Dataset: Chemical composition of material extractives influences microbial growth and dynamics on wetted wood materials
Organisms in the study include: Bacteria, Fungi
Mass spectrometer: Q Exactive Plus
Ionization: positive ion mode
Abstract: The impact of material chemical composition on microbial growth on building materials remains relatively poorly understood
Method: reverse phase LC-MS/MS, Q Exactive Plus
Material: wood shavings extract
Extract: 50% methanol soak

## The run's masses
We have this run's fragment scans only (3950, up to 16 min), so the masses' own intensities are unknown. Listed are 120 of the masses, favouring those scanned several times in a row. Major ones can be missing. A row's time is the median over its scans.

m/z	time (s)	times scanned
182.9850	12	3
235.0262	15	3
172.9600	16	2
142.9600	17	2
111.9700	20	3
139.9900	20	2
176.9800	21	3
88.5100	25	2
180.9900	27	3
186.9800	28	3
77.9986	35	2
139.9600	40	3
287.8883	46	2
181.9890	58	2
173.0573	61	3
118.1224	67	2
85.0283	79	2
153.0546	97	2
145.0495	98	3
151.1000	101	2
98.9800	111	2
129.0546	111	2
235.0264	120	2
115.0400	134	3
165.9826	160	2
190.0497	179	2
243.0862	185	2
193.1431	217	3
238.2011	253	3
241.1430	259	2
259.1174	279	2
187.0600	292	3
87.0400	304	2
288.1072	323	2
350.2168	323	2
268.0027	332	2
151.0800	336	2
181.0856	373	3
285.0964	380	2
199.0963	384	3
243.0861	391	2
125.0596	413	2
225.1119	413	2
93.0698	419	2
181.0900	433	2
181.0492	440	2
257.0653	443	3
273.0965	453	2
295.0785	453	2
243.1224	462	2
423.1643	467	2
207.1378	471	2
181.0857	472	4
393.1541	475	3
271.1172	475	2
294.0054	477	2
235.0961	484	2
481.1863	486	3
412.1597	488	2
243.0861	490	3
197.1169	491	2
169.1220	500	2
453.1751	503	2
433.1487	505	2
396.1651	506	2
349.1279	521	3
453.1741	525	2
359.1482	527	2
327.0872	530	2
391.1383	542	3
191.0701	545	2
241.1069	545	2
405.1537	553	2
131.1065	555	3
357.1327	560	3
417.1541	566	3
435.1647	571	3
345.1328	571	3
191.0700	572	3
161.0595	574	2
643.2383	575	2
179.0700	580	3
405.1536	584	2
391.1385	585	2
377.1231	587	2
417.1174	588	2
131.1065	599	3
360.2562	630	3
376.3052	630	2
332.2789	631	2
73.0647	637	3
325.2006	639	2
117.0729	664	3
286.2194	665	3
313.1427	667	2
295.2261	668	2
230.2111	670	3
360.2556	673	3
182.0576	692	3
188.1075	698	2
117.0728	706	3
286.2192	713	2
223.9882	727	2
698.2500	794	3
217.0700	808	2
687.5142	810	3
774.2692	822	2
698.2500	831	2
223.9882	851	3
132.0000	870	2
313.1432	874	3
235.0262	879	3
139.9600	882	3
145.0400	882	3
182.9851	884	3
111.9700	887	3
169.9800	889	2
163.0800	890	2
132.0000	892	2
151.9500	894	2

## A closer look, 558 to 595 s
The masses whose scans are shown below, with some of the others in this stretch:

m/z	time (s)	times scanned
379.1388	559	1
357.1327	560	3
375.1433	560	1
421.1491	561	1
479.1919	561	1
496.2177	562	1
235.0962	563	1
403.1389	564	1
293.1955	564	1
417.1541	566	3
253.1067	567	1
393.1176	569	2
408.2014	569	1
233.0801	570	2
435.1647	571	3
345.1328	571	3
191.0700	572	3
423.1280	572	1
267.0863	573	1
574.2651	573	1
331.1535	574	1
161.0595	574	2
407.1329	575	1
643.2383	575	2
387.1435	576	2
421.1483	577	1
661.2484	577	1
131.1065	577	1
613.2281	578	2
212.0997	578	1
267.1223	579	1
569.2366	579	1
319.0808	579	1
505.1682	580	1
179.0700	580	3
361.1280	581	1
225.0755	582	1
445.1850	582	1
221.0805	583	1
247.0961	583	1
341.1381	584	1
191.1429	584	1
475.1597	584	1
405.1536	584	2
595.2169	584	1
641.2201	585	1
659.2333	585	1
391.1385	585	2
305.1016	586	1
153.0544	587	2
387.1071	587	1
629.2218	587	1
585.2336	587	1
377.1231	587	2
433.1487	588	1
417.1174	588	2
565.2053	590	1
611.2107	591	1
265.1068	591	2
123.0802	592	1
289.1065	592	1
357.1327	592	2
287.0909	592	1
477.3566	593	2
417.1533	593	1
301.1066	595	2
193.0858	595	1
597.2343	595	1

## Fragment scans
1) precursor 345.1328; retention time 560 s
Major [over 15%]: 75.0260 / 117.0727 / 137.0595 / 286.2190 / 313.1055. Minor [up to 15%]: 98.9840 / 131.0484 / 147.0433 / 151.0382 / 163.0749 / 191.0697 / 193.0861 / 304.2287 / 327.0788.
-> Tentative composition C19H21O6+. A better scan would help confirm this. Much of the strong signal is not assigned to this ion.

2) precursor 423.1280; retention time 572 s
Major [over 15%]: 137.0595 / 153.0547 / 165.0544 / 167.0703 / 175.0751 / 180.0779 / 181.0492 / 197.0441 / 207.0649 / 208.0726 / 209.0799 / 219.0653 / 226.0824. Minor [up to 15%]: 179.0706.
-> Ion C20H23O10+, likely [M+H]+ of C20H22O10; structure open.
Peak assignments: 137.0595 C8H9O2+; 153.0547 C8H9O3+; 165.0544 C9H9O3+; 167.0703 C9H11O3+; 175.0751 C11H11O2+; 179.0706 C10H11O3+; 181.0492 C9H9O4+; 197.0441 C9H9O5+; 207.0649 C11H11O4+; 209.0799 C11H13O4+; 219.0653 C12H11O4+
Ranked candidates for C20H22O10 [M+H]+: COc1cc(C(=O)C(CO)Oc2c(OC)cc(C(=O)O)cc2OC)cc(OC)c1O, p=0.47; other, p=0.53

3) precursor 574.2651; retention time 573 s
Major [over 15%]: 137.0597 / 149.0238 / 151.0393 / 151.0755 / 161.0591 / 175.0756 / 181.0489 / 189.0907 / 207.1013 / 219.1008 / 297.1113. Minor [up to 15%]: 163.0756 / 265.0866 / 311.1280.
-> Ion C30H40NO10+, likely [M+NH4]+ of C30H36O10; structure open.
Peak assignments: 137.0597 C8H9O2+; 149.0238 C8H5O3+; 151.0393 C8H7O3+; 151.0755 C9H11O2+; 161.0591 C10H9O2+; 163.0756 C10H11O2+; 175.0756 C11H11O2+; 181.0489 C9H9O4+; 189.0907 C12H13O2+; 207.1013 C12H15O3+; 219.1008 C13H15O3+; 265.0866 C17H13O3+; 297.1113 C18H17O4+; 311.1280 C19H19O4+
Ranked candidates for C30H36O10 [M+NH4]+: COc1cc(C(O)C(CO)Oc2ccc(C3Oc4c(OC)cc(CCCO)cc4C3CO)cc2OC)ccc1O, p=0.19; other, p=0.81

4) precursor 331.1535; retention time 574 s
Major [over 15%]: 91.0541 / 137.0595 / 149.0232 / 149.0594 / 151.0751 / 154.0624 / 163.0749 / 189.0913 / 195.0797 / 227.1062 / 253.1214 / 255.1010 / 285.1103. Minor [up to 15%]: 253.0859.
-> Ion C19H23O5+, likely [M+H]+ of C19H22O5; structure open.
Peak assignments: 91.0541 C7H7+; 137.0595 C8H9O2+ (loss of C11H14O3); 149.0232 C8H5O3+ (loss of C11H18O2); 149.0594 C9H9O2+ (loss of C10H14O3); 151.0751 C9H11O2+ (loss of C10H12O3); 163.0749 C10H11O2+ (loss of C9H12O3); 189.0913 C12H13O2+ (loss of C7H10O3); 195.0797 C14H11O+ (loss of C5H12O4); 227.1062 C15H15O2+ (loss of C4H8O3); 253.0859 C16H13O3+; 253.1214 C17H17O2+ (loss of C2H6O3); 255.1010 C16H15O3+ (loss of C3H8O2); 285.1103 C17H17O4+ (loss of C2H6O)

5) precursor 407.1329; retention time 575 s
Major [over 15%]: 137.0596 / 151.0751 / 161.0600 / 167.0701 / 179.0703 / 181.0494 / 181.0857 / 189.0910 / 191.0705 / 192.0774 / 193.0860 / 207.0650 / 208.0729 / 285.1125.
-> Tentative composition C20H23O9+.
Peak assignments: 137.0596 C8H9O2+; 151.0751 C9H11O2+; 161.0600 C10H9O2+; 167.0701 C9H11O3+; 179.0703 C10H11O3+; 181.0494 C9H9O4+; 181.0857 C10H13O3+; 189.0910 C12H13O2+; 191.0705 C11H11O3+; 193.0860 C11H13O3+; 207.0650 C11H11O4+; 285.1125 C17H17O4+ (loss of C3H6O5)

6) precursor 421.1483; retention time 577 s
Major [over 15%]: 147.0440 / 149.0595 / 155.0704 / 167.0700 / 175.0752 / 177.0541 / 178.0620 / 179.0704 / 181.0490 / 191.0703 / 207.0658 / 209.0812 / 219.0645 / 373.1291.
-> Ion C21H25O9+, likely [M+H]+ of C21H24O9; structure open.
Peak assignments: 147.0440 C9H7O2+; 149.0595 C9H9O2+; 155.0704 C8H11O3+; 167.0700 C9H11O3+; 175.0752 C11H11O2+; 177.0541 C10H9O3+; 179.0704 C10H11O3+; 181.0490 C9H9O4+; 191.0703 C11H11O3+; 207.0658 C11H11O4+; 209.0812 C11H13O4+; 219.0645 C12H11O4+; 373.1291 C20H21O7+ (loss of CH4O2)

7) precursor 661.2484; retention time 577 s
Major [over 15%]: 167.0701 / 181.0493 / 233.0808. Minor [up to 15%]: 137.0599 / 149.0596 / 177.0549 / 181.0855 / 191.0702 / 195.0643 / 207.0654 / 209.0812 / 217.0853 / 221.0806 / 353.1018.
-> Ion formula C33H41O14+; adduct and structure open. Class: Furanoid lignans.
Peak assignments: 137.0599 C8H9O2+; 149.0596 C9H9O2+; 167.0701 C9H11O3+; 177.0549 C10H9O3+; 181.0493 C9H9O4+; 181.0855 C10H13O3+; 191.0702 C11H11O3+; 207.0654 C11H11O4+; 209.0812 C11H13O4+; 217.0853 C13H13O3+; 221.0806 C12H13O4+; 233.0808 C13H13O4+; 353.1018 C20H17O6+

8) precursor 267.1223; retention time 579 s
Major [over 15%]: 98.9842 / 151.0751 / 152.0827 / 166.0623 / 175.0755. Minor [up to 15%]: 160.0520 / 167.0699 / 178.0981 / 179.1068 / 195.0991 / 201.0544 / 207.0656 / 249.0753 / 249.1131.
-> Ion C14H19O5+, likely [M+H]+ of C14H18O5; structure open.
Peak assignments: 151.0751 C9H11O2+ (loss of C5H8O3); 167.0699 C9H11O3+ (loss of C5H8O2); 175.0755 C11H11O2+ (loss of C3H8O3); 179.1068 C11H15O2+ (loss of C3H4O3); 201.0544 C12H9O3+; 207.0656 C11H11O4+ (loss of C3H8O); 249.1131 C14H17O4+ (loss of H2O)

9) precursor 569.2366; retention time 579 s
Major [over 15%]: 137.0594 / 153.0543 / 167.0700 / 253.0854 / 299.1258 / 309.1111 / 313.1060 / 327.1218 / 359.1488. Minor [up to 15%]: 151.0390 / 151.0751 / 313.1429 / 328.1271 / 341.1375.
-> Ion formula C31H37O10+; adduct and structure open.
Peak assignments: 137.0594 C8H9O2+; 151.0390 C8H7O3+; 151.0751 C9H11O2+; 153.0543 C8H9O3+; 167.0700 C9H11O3+; 253.0854 C16H13O3+; 299.1258 C18H19O4+; 309.1111 C19H17O4+; 313.1060 C18H17O5+; 313.1429 C19H21O4+; 327.1218 C19H19O5+; 341.1375 C20H21O5+; 359.1488 C20H23O6+

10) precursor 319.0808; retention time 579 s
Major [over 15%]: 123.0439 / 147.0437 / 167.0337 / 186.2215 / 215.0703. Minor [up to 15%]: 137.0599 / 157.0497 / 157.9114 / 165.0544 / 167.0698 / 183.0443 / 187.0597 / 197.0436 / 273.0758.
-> Ion C16H15O7+, likely [M+H]+ of C16H14O7; structure open. Class: Flavonoids.
Peak assignments: 123.0439 C7H7O2+ (loss of C9H8O5); 137.0599 C8H9O2+ (loss of C8H6O5); 147.0437 C9H7O2+ (loss of C7H8O5); 157.0497 C7H9O4+ (loss of C9H6O3); 165.0544 C9H9O3+ (loss of C7H6O4); 167.0337 C8H7O4+ (loss of C8H8O3); 167.0698 C9H11O3+ (loss of C7H4O4); 183.0443 C12H7O2+ (loss of C4H8O5); 187.0597 C8H11O5+ (loss of C8H4O2); 197.0436 C9H9O5+ (loss of C7H6O2); 215.0703 C13H11O3+ (loss of C3H4O4); 273.0758 C15H13O5+ (loss of CH2O2)
Ranked candidates for C16H14O7 [M+H]+: O=Cc1c(O)cc(O)c2c1OC(c1ccc(O)c(O)c1)C(O)C2, p=0.20; O=Cc1c(O)cc2c(c1O)CC(O)C(c1ccc(O)c(O)c1)O2, p=0.18; Oc1ccc(C2Oc3cc4c(c(O)c3CC2O)OCO4)cc1O (in silico), p=0.06; other, p=0.56

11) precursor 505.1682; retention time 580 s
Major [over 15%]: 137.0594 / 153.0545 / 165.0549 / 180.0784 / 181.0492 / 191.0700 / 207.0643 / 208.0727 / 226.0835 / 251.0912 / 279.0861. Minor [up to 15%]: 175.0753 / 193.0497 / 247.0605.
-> Tentative composition C25H29O11+.
Peak assignments: 137.0594 C8H9O2+; 153.0545 C8H9O3+; 165.0549 C9H9O3+; 175.0753 C11H11O2+; 181.0492 C9H9O4+; 191.0700 C11H11O3+; 193.0497 C10H9O4+; 207.0643 C11H11O4+; 247.0605 C13H11O5+; 251.0912 C13H15O5+; 279.0861 C14H15O6+

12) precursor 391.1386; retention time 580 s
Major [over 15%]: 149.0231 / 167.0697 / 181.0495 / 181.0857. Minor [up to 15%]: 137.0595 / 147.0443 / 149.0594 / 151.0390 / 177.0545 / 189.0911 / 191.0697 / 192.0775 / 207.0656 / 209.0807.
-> Ion C20H23O8+, likely [M+H]+ of C20H22O8; structure open.
Peak assignments: 149.0231 C8H5O3+; 149.0594 C9H9O2+; 151.0390 C8H7O3+; 167.0697 C9H11O3+; 177.0545 C10H9O3+; 181.0495 C9H9O4+; 181.0857 C10H13O3+; 189.0911 C12H13O2+; 191.0697 C11H11O3+; 207.0656 C11H11O4+ (loss of C9H12O4)

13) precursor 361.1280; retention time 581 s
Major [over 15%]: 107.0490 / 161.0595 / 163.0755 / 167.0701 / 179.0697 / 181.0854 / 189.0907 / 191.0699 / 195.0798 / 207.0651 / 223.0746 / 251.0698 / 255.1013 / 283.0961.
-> Ion C19H21O7+, likely [M+H]+ of C19H20O7; structure open.
Peak assignments: 107.0490 C7H7O+; 161.0595 C10H9O2+; 163.0755 C10H11O2+ (loss of C9H10O5); 167.0701 C9H11O3+ (loss of C10H10O4); 179.0697 C10H11O3+ (loss of C9H10O4); 181.0854 C10H13O3+ (loss of C9H8O4); 189.0907 C12H13O2+ (loss of C7H8O5); 191.0699 C11H11O3+ (loss of C8H10O4); 195.0798 C14H11O+ (loss of C5H10O6); 207.0651 C11H11O4+ (loss of C8H10O3); 223.0746 C15H11O2+ (loss of C4H10O5); 251.0698 C16H11O3+; 255.1013 C16H15O3+ (loss of C3H6O4); 283.0961 C17H15O4+ (loss of C2H6O3)

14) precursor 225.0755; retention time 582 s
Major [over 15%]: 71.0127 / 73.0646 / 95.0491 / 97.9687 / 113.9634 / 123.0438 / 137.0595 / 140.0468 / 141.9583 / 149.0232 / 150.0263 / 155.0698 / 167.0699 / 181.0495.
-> Ion C11H13O5+, likely [M+H]+ of C11H12O5; structure open.
Peak assignments: 71.0127 C3H3O2+ (loss of C8H10O3); 73.0646 C4H9O+ (loss of C7H4O4); 95.0491 C6H7O+ (loss of C5H6O4); 123.0438 C7H7O2+ (loss of C4H6O3); 137.0595 C8H9O2+ (loss of C3H4O3); 149.0232 C8H5O3+ (loss of C3H8O2); 155.0698 C8H11O3+ (loss of C3H2O2); 167.0699 C9H11O3+ (loss of C2H2O2); 181.0495 C9H9O4+ (loss of C2H4O)

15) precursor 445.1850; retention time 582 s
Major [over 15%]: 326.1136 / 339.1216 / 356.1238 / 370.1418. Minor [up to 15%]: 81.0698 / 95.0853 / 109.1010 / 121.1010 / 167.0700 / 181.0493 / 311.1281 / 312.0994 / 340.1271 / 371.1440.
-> Candidate ion formulas, none certain: C24H29O8+, score 0.63. The first would be C24H28O8 as [M+H]+. Under C24H29O8+: assigned ions: 339.1216 C20H19O5+, 311.1281 C19H19O4+, 181.0493 C9H9O4+, 167.0700 C9H11O3+, 121.1010 C9H13+, 109.1010 C8H13+, 95.0853 C7H11+, 81.0698 C6H9+. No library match.

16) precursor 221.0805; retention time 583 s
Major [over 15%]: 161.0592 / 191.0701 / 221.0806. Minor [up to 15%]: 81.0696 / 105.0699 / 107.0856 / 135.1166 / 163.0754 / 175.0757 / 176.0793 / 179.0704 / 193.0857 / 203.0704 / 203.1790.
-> Ion formula C12H13O4+; adduct and structure open.
Peak assignments: 81.0696 C6H9+ (loss of C6H4O4); 105.0699 C8H9+ (loss of C4H4O4); 107.0856 C8H11+ (loss of C4H2O4); 161.0592 C10H9O2+ (loss of C2H4O2); 163.0754 C10H11O2+ (loss of C2H2O2); 175.0757 C11H11O2+ (loss of CH2O2); 179.0704 C10H11O3+ (loss of C2H2O); 191.0701 C11H11O3+ (loss of CH2O); 193.0857 C11H13O3+ (loss of CO); 203.0704 C12H11O3+ (loss of H2O); 221.0806 precursor

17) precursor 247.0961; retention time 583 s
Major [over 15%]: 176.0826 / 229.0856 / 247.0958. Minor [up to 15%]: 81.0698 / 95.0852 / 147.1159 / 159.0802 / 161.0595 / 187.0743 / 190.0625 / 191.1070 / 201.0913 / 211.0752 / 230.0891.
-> Ion C14H15O4+, likely [M+H]+ of C14H14O4; structure open. Class: Naphthalenes.
Peak assignments: 159.0802 C11H11O+ (loss of C3H4O3); 187.0743 C12H11O2+ (loss of C2H4O2); 229.0856 C14H13O3+ (loss of H2O); 247.0958 precursor
Ranked candidates for C14H14O4 [M+H]+: Torachrysone, COc1cc(O)c2c(O)c(C(C)=O)c(C)cc2c1, p=0.32; 3-demethoxylfusarnaphthoquinone B, Cc1cc2c(C)c(O)c3c(c2o1)C(O)CCC3=O, p=0.05; 1-(1,8-dihydroxy-5-methoxy-3-methylnaphthalen-2-yl)ethanone, COc1ccc(O)c2c(O)c(C(C)=O)c(C)cc12, p=0.04; other, p=0.59

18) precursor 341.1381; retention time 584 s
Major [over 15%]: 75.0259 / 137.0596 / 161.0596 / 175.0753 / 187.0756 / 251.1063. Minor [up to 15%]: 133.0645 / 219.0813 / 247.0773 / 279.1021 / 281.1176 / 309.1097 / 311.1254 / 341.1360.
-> Ion formula C20H21O5+; adduct and structure open.
Peak assignments: 133.0645 C9H9O+; 137.0596 C8H9O2+; 161.0596 C10H9O2+ (loss of C10H12O3); 175.0753 C11H11O2+ (loss of C9H10O3); 187.0756 C12H11O2+ (loss of C8H10O3); 219.0813 C16H11O+ (loss of C4H10O4); 251.1063 C17H15O2+ (loss of C3H6O3); 279.1021 C18H15O3+ (loss of C2H6O2); 281.1176 C18H17O3+ (loss of C2H4O2); 309.1097 C19H17O4+ (loss of CH4O); 311.1254 C19H19O4+ (loss of CH2O); 341.1360 precursor

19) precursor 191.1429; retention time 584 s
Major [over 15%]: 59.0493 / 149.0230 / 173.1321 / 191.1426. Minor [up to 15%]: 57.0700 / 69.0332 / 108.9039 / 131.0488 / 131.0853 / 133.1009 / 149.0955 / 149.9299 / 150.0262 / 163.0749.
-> Ion formula C13H19O+; adduct and structure open.
Peak assignments: 57.0700 C4H9+ (loss of C9H10O); 59.0493 C3H7O+ (loss of C10H12); 69.0332 C4H5O+ (loss of C9H14); 131.0853 C10H11+ (loss of C3H8O); 133.1009 C10H13+ (loss of C3H6O); 149.0955 C10H13O+ (loss of C3H6); 173.1321 C13H17+ (loss of H2O); 191.1426 precursor

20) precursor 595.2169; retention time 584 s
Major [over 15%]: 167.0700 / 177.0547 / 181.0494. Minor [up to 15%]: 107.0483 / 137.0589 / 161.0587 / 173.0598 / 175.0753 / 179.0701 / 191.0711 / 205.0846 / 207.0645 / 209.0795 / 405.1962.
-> Ion formula C32H35O11+; adduct and structure open.
Peak assignments: 107.0483 C7H7O+; 137.0589 C8H9O2+; 161.0587 C10H9O2+; 167.0700 C9H11O3+; 173.0598 C11H9O2+; 175.0753 C11H11O2+; 177.0547 C10H9O3+; 179.0701 C10H11O3+; 181.0494 C9H9O4+; 191.0711 C11H11O3+; 205.0846 C12H13O3+; 207.0645 C11H11O4+; 209.0795 C11H13O4+

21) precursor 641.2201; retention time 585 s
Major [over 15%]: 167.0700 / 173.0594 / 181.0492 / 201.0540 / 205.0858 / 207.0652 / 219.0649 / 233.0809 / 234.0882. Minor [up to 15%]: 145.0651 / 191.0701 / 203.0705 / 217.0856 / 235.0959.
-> Ion C33H37O13+, likely [M+H]+ of C33H36O13; structure open. Class: Furanoid lignans.
Peak assignments: 145.0651 C10H9O+; 167.0700 C9H11O3+; 173.0594 C11H9O2+; 181.0492 C9H9O4+; 191.0701 C11H11O3+; 201.0540 C12H9O3+; 203.0705 C12H11O3+; 205.0858 C12H13O3+; 207.0652 C11H11O4+; 217.0856 C13H13O3+; 219.0649 C12H11O4+; 233.0809 C13H13O4+; 235.0959 C13H15O4+

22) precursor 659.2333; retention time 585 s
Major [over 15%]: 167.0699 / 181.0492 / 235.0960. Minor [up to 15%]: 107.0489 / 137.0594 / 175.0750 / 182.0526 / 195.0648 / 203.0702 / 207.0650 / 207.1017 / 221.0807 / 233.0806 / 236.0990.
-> Ion formula C33H39O14+; adduct and structure open. Class: Furanoid lignans.
Peak assignments: 137.0594 C8H9O2+; 167.0699 C9H11O3+; 175.0750 C11H11O2+; 181.0492 C9H9O4+; 195.0648 C10H11O4+; 203.0702 C12H11O3+; 207.0650 C11H11O4+; 207.1017 C12H15O3+; 221.0807 C12H13O4+; 233.0806 C13H13O4+; 235.0960 C13H15O4+

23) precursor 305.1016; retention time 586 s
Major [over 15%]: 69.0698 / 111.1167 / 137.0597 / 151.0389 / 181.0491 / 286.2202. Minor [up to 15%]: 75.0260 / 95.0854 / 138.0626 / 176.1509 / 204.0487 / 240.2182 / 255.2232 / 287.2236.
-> Ion C16H17O6+, likely [M+H]+ of C16H16O6; structure open.
Peak assignments: 69.0698 C5H9+; 95.0854 C7H11+; 137.0597 C8H9O2+ (loss of C8H8O4); 151.0389 C8H7O3+ (loss of C8H10O3); 181.0491 C9H9O4+ (loss of C7H8O2)

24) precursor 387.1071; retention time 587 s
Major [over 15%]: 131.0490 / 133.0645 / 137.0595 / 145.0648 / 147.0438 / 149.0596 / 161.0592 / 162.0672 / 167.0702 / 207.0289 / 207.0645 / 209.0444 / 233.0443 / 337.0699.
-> Ion formula C20H19O8+; adduct and structure open. Class: Coumarinolignans.
Peak assignments: 131.0490 C9H7O+; 133.0645 C9H9O+; 137.0595 C8H9O2+; 145.0648 C10H9O+; 147.0438 C9H7O2+; 149.0596 C9H9O2+; 161.0592 C10H9O2+; 167.0702 C9H11O3+; 207.0289 C10H7O5+ (loss of C10H12O3); 207.0645 C11H11O4+ (loss of C9H8O4); 209.0444 C10H9O5+ (loss of C10H10O3); 233.0443 C12H9O5+ (loss of C8H10O3); 337.0699 C19H13O6+

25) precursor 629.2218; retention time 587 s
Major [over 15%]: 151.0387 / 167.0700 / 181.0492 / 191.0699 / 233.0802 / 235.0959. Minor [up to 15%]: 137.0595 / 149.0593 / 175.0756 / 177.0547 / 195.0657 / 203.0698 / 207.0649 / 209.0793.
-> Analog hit: HDPP-syringaresinol | COc1cc(C(=O)C(CO)Oc2c(OC)cc(C3OCC4C(c5cc(OC)c(O)c(OC)c5)OCC34)cc2OC)cc(OC)c1O | [M+H]+ | delta -14.0157 | -CH2. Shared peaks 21, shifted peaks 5. Formula C32H36O13, [M+H]+. The scaffold is a hypothesis.
Peak assignments: 137.0595 C8H9O2+; 149.0593 C9H9O2+; 151.0387 C8H7O3+; 167.0700 C9H11O3+; 175.0756 C11H11O2+; 177.0547 C10H9O3+; 181.0492 C9H9O4+; 191.0699 C11H11O3+; 195.0657 C10H11O4+; 203.0698 C12H11O3+; 207.0649 C11H11O4+; 209.0793 C11H13O4+; 233.0802 C13H13O4+; 235.0959 C13H15O4+

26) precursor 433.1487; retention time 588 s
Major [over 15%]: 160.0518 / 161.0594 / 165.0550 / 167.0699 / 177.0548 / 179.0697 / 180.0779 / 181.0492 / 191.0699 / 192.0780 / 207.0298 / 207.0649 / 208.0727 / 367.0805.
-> Ion C22H25O9+, likely [M+H]+ of C22H24O9; structure open. Class: Organooxygen compounds.
Peak assignments: 161.0594 C10H9O2+; 165.0550 C9H9O3+; 167.0699 C9H11O3+; 177.0548 C10H9O3+; 179.0697 C10H11O3+; 181.0492 C9H9O4+; 191.0699 C11H11O3+; 207.0298 C10H7O5+; 207.0649 C11H11O4+; 367.0805 C20H15O7+
Ranked candidates for C22H24O9 [M+H]+: COc1cc(C(=O)C(CO)Oc2c(OC)cc(C=CC=O)cc2OC)cc(OC)c1O (in silico), p=0.16; COc1cc(C(C)=O)ccc1OC(CO)C(=O)c1cc(OC)c(OC(C)=O)c(OC)c1, p=0.06; other, p=0.78

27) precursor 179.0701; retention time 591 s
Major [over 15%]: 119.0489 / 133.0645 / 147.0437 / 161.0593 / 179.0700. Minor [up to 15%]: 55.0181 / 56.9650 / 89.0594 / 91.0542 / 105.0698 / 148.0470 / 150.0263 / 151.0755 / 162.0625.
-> [M+H]+, C10H10O3, COc1cc(C=CC=O)ccc1O, Coniferyl aldehyde [level 2]. Belongs to Phenols.
Peak assignments: 55.0181 C3H3O+ (loss of C7H8O2); 91.0542 C7H7+ benzyl/tropylium; 105.0698 C8H9+ (loss of C2H2O3); 119.0489 C8H7O+ (loss of C2H4O2); 133.0645 C9H9O+ (loss of CH2O2); 147.0437 C9H7O2+ coumaroyl acylium; 151.0755 C9H11O2+ (loss of CO); 161.0593 C10H9O2+ (loss of H2O); 179.0700 precursor

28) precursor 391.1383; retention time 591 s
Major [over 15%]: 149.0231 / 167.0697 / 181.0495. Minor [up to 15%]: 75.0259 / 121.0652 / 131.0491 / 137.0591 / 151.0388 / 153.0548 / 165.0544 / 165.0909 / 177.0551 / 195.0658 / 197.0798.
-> Ion C20H23O8+, likely [M+H]+ of C20H22O8; structure open.
Peak assignments: 131.0491 C9H7O+; 137.0591 C8H9O2+; 149.0231 C8H5O3+; 151.0388 C8H7O3+; 153.0548 C8H9O3+; 165.0909 C10H13O2+; 167.0697 C9H11O3+; 177.0551 C10H9O3+; 181.0495 C9H9O4+; 197.0798 C10H13O4+ (loss of C10H10O4)

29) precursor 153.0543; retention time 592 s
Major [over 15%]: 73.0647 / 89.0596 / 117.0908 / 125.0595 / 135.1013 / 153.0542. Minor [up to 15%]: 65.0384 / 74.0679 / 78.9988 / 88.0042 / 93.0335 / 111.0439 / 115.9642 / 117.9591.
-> Ion formula C8H9O3+; adduct and structure open.

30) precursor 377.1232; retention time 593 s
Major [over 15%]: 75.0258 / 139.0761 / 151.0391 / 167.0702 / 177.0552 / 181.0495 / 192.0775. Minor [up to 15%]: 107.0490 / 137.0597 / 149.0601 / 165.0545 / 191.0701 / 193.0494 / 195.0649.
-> Ion C19H21O8+, likely [M+H]+ of C19H20O8; structure open.
Peak assignments: 107.0490 C7H7O+; 137.0597 C8H9O2+; 139.0761 C8H11O2+; 149.0601 C9H9O2+; 151.0391 C8H7O3+; 165.0545 C9H9O3+; 167.0702 C9H11O3+; 177.0552 C10H9O3+; 181.0495 C9H9O4+ (loss of C10H12O4); 191.0701 C11H11O3+ (loss of C8H10O5); 193.0494 C10H9O4+ (loss of C9H12O4); 195.0649 C10H11O4+ (loss of C9H10O4)
Ranked candidates for C19H20O8 [M+H]+: COc1cc(OC)c2c(c1)OC(c1ccc(OCC(=O)O)c(O)c1)C(O)C2, p=0.18; other, p=0.82

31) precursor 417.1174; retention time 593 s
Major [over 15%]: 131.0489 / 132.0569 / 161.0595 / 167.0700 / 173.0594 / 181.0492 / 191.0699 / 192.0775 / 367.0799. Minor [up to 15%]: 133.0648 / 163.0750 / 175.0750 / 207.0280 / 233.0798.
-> Tentatively Cleomiscosin C, COc1cc(C2Oc3c(OC)cc4ccc(=O)oc4c3OC2CO)cc(OC)c1O or a related isomer (C21H20O9, [M+H]+).
Peak assignments: 131.0489 C9H7O+; 133.0648 C9H9O+; 161.0595 C10H9O2+; 163.0750 C10H11O2+; 167.0700 C9H11O3+; 173.0594 C11H9O2+; 175.0750 C11H11O2+; 181.0492 C9H9O4+; 191.0699 C11H11O3+; 207.0280 C10H7O5+; 233.0798 C13H13O4+ (loss of C8H8O5); 367.0799 C20H15O7+
Ranked candidates for C21H20O9 [M+H]+: Cleomiscosin C, COc1cc(C2Oc3c(OC)cc4ccc(=O)oc4c3OC2CO)cc(OC)c1O, p=0.16; Aleuritin, COc1cc(C2Oc3c(OC)cc4oc(=O)ccc4c3OC2CO)cc(OC)c1O, p=0.04; Clemiscosin D, COc1cc(C2Oc3c(c(OC)cc4ccc(=O)oc34)OC2CO)cc(OC)c1O, p=0.04; other, p=0.76

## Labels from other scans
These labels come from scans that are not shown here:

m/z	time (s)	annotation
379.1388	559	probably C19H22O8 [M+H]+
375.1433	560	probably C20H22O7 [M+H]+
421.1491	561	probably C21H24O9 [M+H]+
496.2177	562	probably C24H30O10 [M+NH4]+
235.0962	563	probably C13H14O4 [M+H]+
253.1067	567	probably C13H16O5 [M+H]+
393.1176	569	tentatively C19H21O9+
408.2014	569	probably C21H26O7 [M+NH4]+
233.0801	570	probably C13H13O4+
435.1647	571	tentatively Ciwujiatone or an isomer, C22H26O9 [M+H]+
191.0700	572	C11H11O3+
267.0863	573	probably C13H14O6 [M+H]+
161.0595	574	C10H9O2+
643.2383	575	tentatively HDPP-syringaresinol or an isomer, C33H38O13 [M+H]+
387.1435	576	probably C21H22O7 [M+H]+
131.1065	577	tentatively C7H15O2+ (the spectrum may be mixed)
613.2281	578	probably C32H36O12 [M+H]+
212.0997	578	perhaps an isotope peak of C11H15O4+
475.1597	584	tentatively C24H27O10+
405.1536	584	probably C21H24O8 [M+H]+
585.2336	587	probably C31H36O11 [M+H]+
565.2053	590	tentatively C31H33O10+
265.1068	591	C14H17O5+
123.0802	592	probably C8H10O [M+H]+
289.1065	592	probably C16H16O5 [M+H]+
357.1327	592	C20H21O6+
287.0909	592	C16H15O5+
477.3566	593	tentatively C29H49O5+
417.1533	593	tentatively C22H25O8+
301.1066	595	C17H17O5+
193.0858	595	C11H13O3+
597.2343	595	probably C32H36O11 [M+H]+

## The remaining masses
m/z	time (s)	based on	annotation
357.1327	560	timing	probably [M+H-H2O]+ of the molecule that gives 375.1433 (C20H22O7)
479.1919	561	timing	probably [M+H]+ of the molecule that gives 496.2177 (C24H30O10)
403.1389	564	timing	probably [M+H-H2O]+ of the molecule that gives 421.1491 (C21H24O9)
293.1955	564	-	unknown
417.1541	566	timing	probably [M+H-H2O]+ of the molecule that gives 435.1647 (tentatively Ciwujiatone or an isomer)
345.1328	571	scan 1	tentatively C19H21O6+ (the spectrum may be mixed)
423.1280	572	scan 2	probably C20H22O10 [M+H]+
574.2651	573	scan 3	probably C30H36O10 [M+NH4]+
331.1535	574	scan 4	probably C19H22O5 [M+H]+
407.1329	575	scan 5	tentatively C20H23O9+
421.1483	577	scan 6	probably C21H24O9 [M+H]+
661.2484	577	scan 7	C33H41O14+
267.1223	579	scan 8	probably C14H18O5 [M+H]+
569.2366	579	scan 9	C31H37O10+
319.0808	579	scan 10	probably C16H14O7 [M+H]+
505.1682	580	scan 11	tentatively C25H29O11+
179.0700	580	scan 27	putatively Coniferyl aldehyde, C10H10O3 [M+H]+
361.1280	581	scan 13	probably C19H20O7 [M+H]+
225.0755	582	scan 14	probably C11H12O5 [M+H]+
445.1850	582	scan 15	unknown
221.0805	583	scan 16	C12H13O4+
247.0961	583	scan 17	probably C14H14O4 [M+H]+
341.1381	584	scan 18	C20H21O5+
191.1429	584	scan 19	C13H19O+
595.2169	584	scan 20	C32H35O11+
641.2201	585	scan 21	probably C33H36O13 [M+H]+
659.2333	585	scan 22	C33H39O14+
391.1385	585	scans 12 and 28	probably C20H22O8 [M+H]+
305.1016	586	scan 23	probably C16H16O6 [M+H]+
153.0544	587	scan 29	probably C8H9O3+
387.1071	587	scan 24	C20H19O8+
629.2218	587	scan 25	probably C32H36O13 [M+H]+
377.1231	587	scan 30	probably C19H20O8 [M+H]+
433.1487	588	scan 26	probably C22H24O9 [M+H]+
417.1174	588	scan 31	tentatively Cleomiscosin C or an isomer, C21H20O9 [M+H]+
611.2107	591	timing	probably [M+H-H2O]+ of the molecule that gives 629.2218 (C32H36O13)

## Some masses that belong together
- At 560 s, 2 masses probably come from one molecule, C20H22O7: 375.1433 [M+H]+ and 357.1327 [M+H-H2O]+.
- At 561 s, 2 masses probably come from one molecule, C21H24O9: 421.1491 [M+H]+ and 403.1389 [M+H-H2O]+.
- At 562 s, 2 masses probably come from one molecule, C24H30O10: 496.2177 [M+NH4]+ and 479.1919 [M+H]+.
- At 571 s, 2 masses probably come from one molecule, tentatively Ciwujiatone or an isomer (C22H26O9): 435.1647 [M+H]+ and 417.1541 [M+H-H2O]+.
- At 587 s, 2 masses probably come from one molecule, C32H36O13: 629.2218 [M+H]+ and 611.2107 [M+H-H2O]+.